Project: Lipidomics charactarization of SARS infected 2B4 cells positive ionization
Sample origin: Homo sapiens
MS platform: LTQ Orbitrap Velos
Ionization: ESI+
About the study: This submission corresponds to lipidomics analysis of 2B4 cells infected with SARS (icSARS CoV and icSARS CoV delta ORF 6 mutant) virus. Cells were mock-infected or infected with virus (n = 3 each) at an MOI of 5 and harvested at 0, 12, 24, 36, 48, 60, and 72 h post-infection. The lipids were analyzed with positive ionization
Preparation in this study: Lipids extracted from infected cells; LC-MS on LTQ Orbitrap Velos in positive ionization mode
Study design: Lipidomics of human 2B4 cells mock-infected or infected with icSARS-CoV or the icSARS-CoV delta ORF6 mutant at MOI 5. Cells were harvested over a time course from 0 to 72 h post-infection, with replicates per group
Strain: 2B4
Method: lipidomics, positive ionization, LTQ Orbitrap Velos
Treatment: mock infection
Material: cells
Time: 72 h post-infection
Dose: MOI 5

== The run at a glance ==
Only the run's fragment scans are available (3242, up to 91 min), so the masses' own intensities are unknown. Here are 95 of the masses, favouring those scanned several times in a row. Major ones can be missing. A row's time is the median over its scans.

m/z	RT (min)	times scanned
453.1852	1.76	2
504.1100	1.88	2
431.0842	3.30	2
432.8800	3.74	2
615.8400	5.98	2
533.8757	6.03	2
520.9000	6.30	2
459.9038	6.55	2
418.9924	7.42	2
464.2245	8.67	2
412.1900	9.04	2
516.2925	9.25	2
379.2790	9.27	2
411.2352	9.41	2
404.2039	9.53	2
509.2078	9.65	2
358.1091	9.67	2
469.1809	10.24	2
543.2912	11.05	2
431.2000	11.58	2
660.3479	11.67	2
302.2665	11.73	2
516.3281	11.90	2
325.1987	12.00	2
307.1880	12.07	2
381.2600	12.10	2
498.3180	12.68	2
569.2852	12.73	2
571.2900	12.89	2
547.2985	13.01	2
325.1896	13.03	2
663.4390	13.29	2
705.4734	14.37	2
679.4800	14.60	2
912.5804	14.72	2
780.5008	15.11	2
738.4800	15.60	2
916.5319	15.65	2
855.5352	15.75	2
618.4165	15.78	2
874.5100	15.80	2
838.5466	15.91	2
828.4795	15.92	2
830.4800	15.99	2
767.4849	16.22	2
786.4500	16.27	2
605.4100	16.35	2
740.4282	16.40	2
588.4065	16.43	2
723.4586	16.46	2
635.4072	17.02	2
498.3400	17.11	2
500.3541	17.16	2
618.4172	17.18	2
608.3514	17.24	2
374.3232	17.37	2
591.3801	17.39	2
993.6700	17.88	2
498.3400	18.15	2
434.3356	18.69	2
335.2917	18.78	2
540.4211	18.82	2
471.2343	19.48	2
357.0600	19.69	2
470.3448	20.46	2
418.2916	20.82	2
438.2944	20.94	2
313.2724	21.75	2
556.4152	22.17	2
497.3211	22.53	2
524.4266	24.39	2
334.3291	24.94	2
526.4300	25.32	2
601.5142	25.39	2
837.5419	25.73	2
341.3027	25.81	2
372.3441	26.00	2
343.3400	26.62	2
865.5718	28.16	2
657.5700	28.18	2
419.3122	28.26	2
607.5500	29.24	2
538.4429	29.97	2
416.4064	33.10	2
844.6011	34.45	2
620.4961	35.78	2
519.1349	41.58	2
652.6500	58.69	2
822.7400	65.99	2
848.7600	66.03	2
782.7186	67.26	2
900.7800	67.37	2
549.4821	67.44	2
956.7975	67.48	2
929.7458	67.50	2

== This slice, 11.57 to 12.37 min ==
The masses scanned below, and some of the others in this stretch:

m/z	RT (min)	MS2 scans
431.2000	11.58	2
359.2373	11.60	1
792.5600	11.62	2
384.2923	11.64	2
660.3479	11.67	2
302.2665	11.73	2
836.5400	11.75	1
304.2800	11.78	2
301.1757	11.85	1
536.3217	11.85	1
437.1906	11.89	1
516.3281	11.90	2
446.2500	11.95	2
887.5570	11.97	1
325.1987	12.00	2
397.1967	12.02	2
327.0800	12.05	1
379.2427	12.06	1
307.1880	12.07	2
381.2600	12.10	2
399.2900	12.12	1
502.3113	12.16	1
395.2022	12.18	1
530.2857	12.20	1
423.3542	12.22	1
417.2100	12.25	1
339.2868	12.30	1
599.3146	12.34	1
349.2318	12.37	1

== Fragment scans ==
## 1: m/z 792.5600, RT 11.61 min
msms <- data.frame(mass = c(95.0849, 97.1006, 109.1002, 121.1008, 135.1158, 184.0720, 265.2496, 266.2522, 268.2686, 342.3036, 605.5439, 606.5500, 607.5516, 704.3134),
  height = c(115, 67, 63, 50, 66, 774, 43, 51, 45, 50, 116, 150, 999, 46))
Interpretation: By mass alone: 135.1158 C10H15+, 109.1002 C8H13+, 97.1006 C7H13+, 95.0849 C7H11+.

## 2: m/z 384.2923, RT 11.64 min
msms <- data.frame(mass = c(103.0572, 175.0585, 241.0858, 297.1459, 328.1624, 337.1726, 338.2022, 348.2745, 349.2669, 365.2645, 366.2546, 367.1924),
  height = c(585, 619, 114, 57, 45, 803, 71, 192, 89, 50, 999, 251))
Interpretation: Ion formula C18H42NO7+; adduct and structure open. This scan alone may not settle the call. Some main peaks are unassigned, so the spectrum may be mixed.

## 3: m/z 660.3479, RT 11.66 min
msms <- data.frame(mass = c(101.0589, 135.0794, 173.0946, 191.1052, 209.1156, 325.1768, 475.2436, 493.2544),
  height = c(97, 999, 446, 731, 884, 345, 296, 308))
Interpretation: Likely CC(C)(c1ccc(OCC(O)CO)cc1)c1ccc(OCC(O)COc2ccc(C(C)(C)c3ccc(OCC4CO4)cc3)cc2)cc1 (C39H46O8, [M+NH4]+). Estimated probability 0.77. Class: Benzene and substituted derivatives.
Assigned peaks: m/z 493.2544 C30H37O6+ (C9H13NO2 lost); m/z 475.2436 C30H35O5+ (C9H15NO3 lost); m/z 325.1768 C21H25O3+; m/z 209.1156 C12H17O3+ (piece *C(C)(C)c1ccc(OCC(O)CO)cc1); m/z 191.1052 C12H15O2+ (piece *C(C)(C)c1ccc(OCC2CO2)cc1); m/z 173.0946 C12H13O+; m/z 135.0794 C9H11O+; m/z 101.0589 C5H9O2+
Chance of each structure for C39H46O8 [M+NH4]+: CC(C)(c1ccc(OCC(O)CO)cc1)c1ccc(OCC(O)COc2ccc(C(C)(C)c3ccc(OCC4CO4)cc3)cc2)cc1, p=0.77; none of these, p=0.23

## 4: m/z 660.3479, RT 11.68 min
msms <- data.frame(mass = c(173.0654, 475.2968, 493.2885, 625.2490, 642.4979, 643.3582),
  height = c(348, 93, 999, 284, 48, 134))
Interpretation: Likely CC(C)(c1ccc(OCC(O)CO)cc1)c1ccc(OCC(O)COc2ccc(C(C)(C)c3ccc(OCC4CO4)cc3)cc2)cc1 (C39H46O8, [M+NH4]+). Estimated probability 0.72. Class: Benzene and substituted derivatives. This scan alone may not settle the call.
Assigned peaks: m/z 475.2968 C35H39O+ (C4H11NO7 lost)
Chance of each structure for C39H46O8 [M+NH4]+: CC(C)(c1ccc(OCC(O)CO)cc1)c1ccc(OCC(O)COc2ccc(C(C)(C)c3ccc(OCC4CO4)cc3)cc2)cc1, p=0.72; none of these, p=0.28

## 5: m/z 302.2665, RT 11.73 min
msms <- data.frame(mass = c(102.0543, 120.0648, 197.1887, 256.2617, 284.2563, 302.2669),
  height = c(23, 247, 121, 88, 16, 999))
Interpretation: Tentatively CCCCCCCCCCCCCNC(C(=O)O)C(C)O or a related isomer (C17H35NO3, [M+H]+). Estimated probability 0.68. Class: Carboxylic acids and derivatives.
Assigned peaks: m/z 302.2669 C17H36NO3+ (precursor); m/z 284.2563 C17H34NO2+ (H2O lost); m/z 256.2617 C16H34NO+ (CH2O2 lost); m/z 197.1887 C13H25O+ (C4H11NO2 lost); m/z 120.0648 C4H10NO3+ (C13H26 lost); m/z 102.0543 C4H8NO2+

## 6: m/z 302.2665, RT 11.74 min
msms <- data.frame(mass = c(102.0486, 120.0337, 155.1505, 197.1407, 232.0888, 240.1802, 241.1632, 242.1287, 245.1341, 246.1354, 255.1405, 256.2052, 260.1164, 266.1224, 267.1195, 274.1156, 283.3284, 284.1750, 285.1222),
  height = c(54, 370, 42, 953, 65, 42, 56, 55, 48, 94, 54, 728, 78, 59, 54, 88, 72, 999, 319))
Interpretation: Ion formula probably C17H36NO3+. Some main peaks are unassigned, so the spectrum may be mixed.

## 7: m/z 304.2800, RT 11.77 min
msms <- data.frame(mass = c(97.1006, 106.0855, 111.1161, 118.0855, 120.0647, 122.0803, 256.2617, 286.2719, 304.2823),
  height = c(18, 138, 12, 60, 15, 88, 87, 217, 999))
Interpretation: Likely formula C17H37NO3 ([M+H]+, ion C17H38NO3+). Estimated probability 0.72.
Assigned peaks: m/z 304.2823 C17H38NO3+ (precursor); m/z 286.2719 C17H36NO2+ (H2O lost); m/z 256.2617 C16H34NO+ (CH4O2 lost); m/z 122.0803 C4H12NO3+ (C13H26 lost); m/z 120.0647 C4H10NO3+ (C13H28 lost); m/z 118.0855 C5H12NO2+ (C12H26O lost); m/z 111.1161 C8H15+; m/z 106.0855 C4H12NO2+ (C13H26O lost); m/z 97.1006 C7H13+

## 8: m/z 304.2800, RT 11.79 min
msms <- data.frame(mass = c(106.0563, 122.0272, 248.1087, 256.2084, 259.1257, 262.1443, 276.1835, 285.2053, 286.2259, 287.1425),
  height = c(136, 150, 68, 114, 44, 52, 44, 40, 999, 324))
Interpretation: Ion formula probably C17H38NO3+. This scan alone may not settle the call. Some main peaks are unassigned, so the spectrum may be mixed.

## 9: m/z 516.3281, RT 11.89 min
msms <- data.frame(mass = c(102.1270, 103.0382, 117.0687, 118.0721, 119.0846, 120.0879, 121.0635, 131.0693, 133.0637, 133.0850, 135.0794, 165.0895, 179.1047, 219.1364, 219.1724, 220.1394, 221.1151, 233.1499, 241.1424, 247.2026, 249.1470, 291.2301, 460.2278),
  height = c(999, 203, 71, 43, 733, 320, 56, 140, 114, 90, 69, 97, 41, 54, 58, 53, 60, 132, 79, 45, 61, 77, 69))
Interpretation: By mass alone: 119.0846 C9H11+, 117.0687 C9H9+, 103.0382 C4H7O3+, 102.1270 C6H16N+.

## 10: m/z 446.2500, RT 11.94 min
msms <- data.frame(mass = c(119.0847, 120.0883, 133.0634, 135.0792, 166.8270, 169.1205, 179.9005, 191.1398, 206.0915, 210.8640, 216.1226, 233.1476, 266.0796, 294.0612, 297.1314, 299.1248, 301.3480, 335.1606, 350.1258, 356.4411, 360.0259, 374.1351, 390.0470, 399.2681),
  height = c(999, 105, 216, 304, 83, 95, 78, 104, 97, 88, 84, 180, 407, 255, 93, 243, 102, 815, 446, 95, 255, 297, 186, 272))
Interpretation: Ion formula probably C25H36NO6+. This scan alone may not settle the call.

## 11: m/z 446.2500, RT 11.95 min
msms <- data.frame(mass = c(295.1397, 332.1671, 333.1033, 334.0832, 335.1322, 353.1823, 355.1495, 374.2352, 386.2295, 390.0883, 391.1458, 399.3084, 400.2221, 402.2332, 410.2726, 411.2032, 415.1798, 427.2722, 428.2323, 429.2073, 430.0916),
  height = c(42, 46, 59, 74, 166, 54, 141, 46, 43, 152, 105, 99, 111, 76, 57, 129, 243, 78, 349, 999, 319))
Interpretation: Ion formula probably C25H36NO6+. This scan alone may not settle the call. Some main peaks are unassigned, so the spectrum may be mixed.

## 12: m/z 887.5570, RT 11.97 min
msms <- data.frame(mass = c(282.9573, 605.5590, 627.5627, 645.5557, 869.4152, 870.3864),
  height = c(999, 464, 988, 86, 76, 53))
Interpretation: Ion formula probably C47H84O13P+. This scan alone may not settle the call. Estimated probability 0.70.
Assigned peaks: m/z 627.5627 C42H75O3+

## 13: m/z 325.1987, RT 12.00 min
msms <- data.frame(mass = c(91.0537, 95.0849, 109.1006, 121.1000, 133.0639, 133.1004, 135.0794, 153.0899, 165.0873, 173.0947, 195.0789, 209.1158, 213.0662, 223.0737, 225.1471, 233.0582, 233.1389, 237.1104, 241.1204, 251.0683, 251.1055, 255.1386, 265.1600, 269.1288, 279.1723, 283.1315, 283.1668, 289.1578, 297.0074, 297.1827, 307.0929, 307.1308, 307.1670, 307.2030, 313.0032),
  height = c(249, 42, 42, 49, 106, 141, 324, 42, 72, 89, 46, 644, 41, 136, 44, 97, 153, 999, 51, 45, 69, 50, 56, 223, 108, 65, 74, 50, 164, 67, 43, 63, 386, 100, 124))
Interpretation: Ion formula probably C18H29O5+. Estimated probability 0.63.
Assigned peaks: m/z 241.1204 C16H17O2+; m/z 237.1104 C13H17O4+ (C5H12O lost); m/z 225.1471 C13H21O3+ (C5H8O2 lost); m/z 209.1158 C12H17O3+ (C6H12O2 lost); m/z 173.0947 C12H13O+; m/z 153.0899 C9H13O2+ (C9H16O3 lost); m/z 135.0794 C9H11O+ (C9H18O4 lost); m/z 133.1004 C10H13+ (C8H16O5 lost); m/z 133.0639 C9H9O+ (C9H20O4 lost); m/z 121.1000 C9H13+; m/z 109.1006 C8H13+; m/z 95.0849 C7H11+; m/z 91.0537 C7H7+
Chance of each structure for C18H28O5 [M+H]+: COCC(=O)c1cc(OC)c(C(C)OCCC(C)C)c(OC)c1, p=0.20; Hymeglusin, CC(=CC(=O)O)C=C(C)CC(C)CCCCC1OC(=O)C1CO, p=0.07; none of these, p=0.73

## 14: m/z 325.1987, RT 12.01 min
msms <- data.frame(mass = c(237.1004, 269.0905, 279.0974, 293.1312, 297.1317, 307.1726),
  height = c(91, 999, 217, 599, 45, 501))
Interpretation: Ion formula probably C18H29O5+. This ion alone may not settle the call. Some main peaks are unassigned, so the spectrum may be mixed.

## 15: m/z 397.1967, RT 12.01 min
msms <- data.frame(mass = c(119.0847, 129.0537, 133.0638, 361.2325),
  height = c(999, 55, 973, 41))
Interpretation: By mass alone: 119.0847 C9H11+. Candidate ion formulas, none certain: C24H29O5+ 0.27.

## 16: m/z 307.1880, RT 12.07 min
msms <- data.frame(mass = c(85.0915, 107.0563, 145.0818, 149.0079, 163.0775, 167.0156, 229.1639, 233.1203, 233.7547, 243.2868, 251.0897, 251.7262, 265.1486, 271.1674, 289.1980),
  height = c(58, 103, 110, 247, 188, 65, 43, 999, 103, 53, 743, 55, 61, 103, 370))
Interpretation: Ion formula C18H27O4+; adduct and structure open. This scan alone may not settle the call. Some main peaks are unassigned, so the spectrum may be mixed.

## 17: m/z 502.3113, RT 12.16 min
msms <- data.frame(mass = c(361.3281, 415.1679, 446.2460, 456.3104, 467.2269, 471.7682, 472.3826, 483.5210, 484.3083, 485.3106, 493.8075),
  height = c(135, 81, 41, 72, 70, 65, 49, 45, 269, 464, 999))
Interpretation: Ion formula probably C29H44NO6+. This scan alone may not settle the call. Some main peaks are unassigned, so the spectrum may be mixed.

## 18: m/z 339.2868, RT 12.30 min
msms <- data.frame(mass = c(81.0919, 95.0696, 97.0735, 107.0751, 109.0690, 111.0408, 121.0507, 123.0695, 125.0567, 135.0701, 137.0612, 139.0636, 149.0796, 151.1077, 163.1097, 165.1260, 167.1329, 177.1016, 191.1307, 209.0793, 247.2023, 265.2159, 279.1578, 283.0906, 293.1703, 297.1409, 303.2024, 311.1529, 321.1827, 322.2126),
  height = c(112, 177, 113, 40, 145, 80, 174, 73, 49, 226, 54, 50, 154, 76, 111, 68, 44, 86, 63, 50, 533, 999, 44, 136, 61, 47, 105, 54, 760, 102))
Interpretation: Ion formula C21H39O3+; adduct and structure open. This scan alone may not settle the call. Some main peaks are unassigned, so the spectrum may be mixed.

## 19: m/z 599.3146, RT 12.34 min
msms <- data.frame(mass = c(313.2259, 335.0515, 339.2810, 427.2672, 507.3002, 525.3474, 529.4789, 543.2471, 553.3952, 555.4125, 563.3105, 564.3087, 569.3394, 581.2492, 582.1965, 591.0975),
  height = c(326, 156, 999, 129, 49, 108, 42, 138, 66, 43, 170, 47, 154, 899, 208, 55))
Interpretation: Ion formula probably C27H52O12P+.

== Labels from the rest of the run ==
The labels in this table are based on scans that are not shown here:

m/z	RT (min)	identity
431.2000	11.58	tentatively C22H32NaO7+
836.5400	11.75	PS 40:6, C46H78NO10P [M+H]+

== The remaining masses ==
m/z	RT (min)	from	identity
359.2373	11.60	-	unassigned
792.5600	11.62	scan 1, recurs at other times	unassigned (perhaps background, or a peak's tail)
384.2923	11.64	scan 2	probably C18H42NO7+ (the spectrum may be mixed)
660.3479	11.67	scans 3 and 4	likely CC(C)(c1ccc(OCC(O)CO)cc1)c1ccc(OCC(O)COc2ccc(C(C)(C)c3ccc(OCC4CO4)cc3)cc2)cc1, C39H46O8 [M+NH4]+, usually a lab contaminant
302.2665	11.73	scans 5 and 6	tentatively CCCCCCCCCCCCCNC(C(=O)O)C(C)O or an isomer, C17H35NO3 [M+H]+
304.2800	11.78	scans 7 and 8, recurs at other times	probably C17H37NO3 [M+H]+ (perhaps background, or a peak's tail)
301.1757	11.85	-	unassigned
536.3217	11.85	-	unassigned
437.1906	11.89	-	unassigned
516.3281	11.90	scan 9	unassigned
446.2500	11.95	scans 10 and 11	tentatively C25H36NO6+
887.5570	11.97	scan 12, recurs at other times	tentatively C47H84O13P+ (perhaps background, or a peak's tail)
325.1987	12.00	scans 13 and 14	tentatively C18H29O5+
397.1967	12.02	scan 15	unassigned
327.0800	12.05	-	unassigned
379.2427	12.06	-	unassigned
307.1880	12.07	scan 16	probably C18H27O4+ (the spectrum may be mixed)
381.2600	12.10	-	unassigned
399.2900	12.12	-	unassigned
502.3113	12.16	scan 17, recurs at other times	tentatively C29H44NO6+ (the spectrum may be mixed) (perhaps background, or a peak's tail)
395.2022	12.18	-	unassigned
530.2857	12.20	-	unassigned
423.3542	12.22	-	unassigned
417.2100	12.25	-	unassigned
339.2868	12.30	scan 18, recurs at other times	probably C21H39O3+ (the spectrum may be mixed) (perhaps background, or a peak's tail)
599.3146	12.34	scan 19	tentatively C27H52O12P+
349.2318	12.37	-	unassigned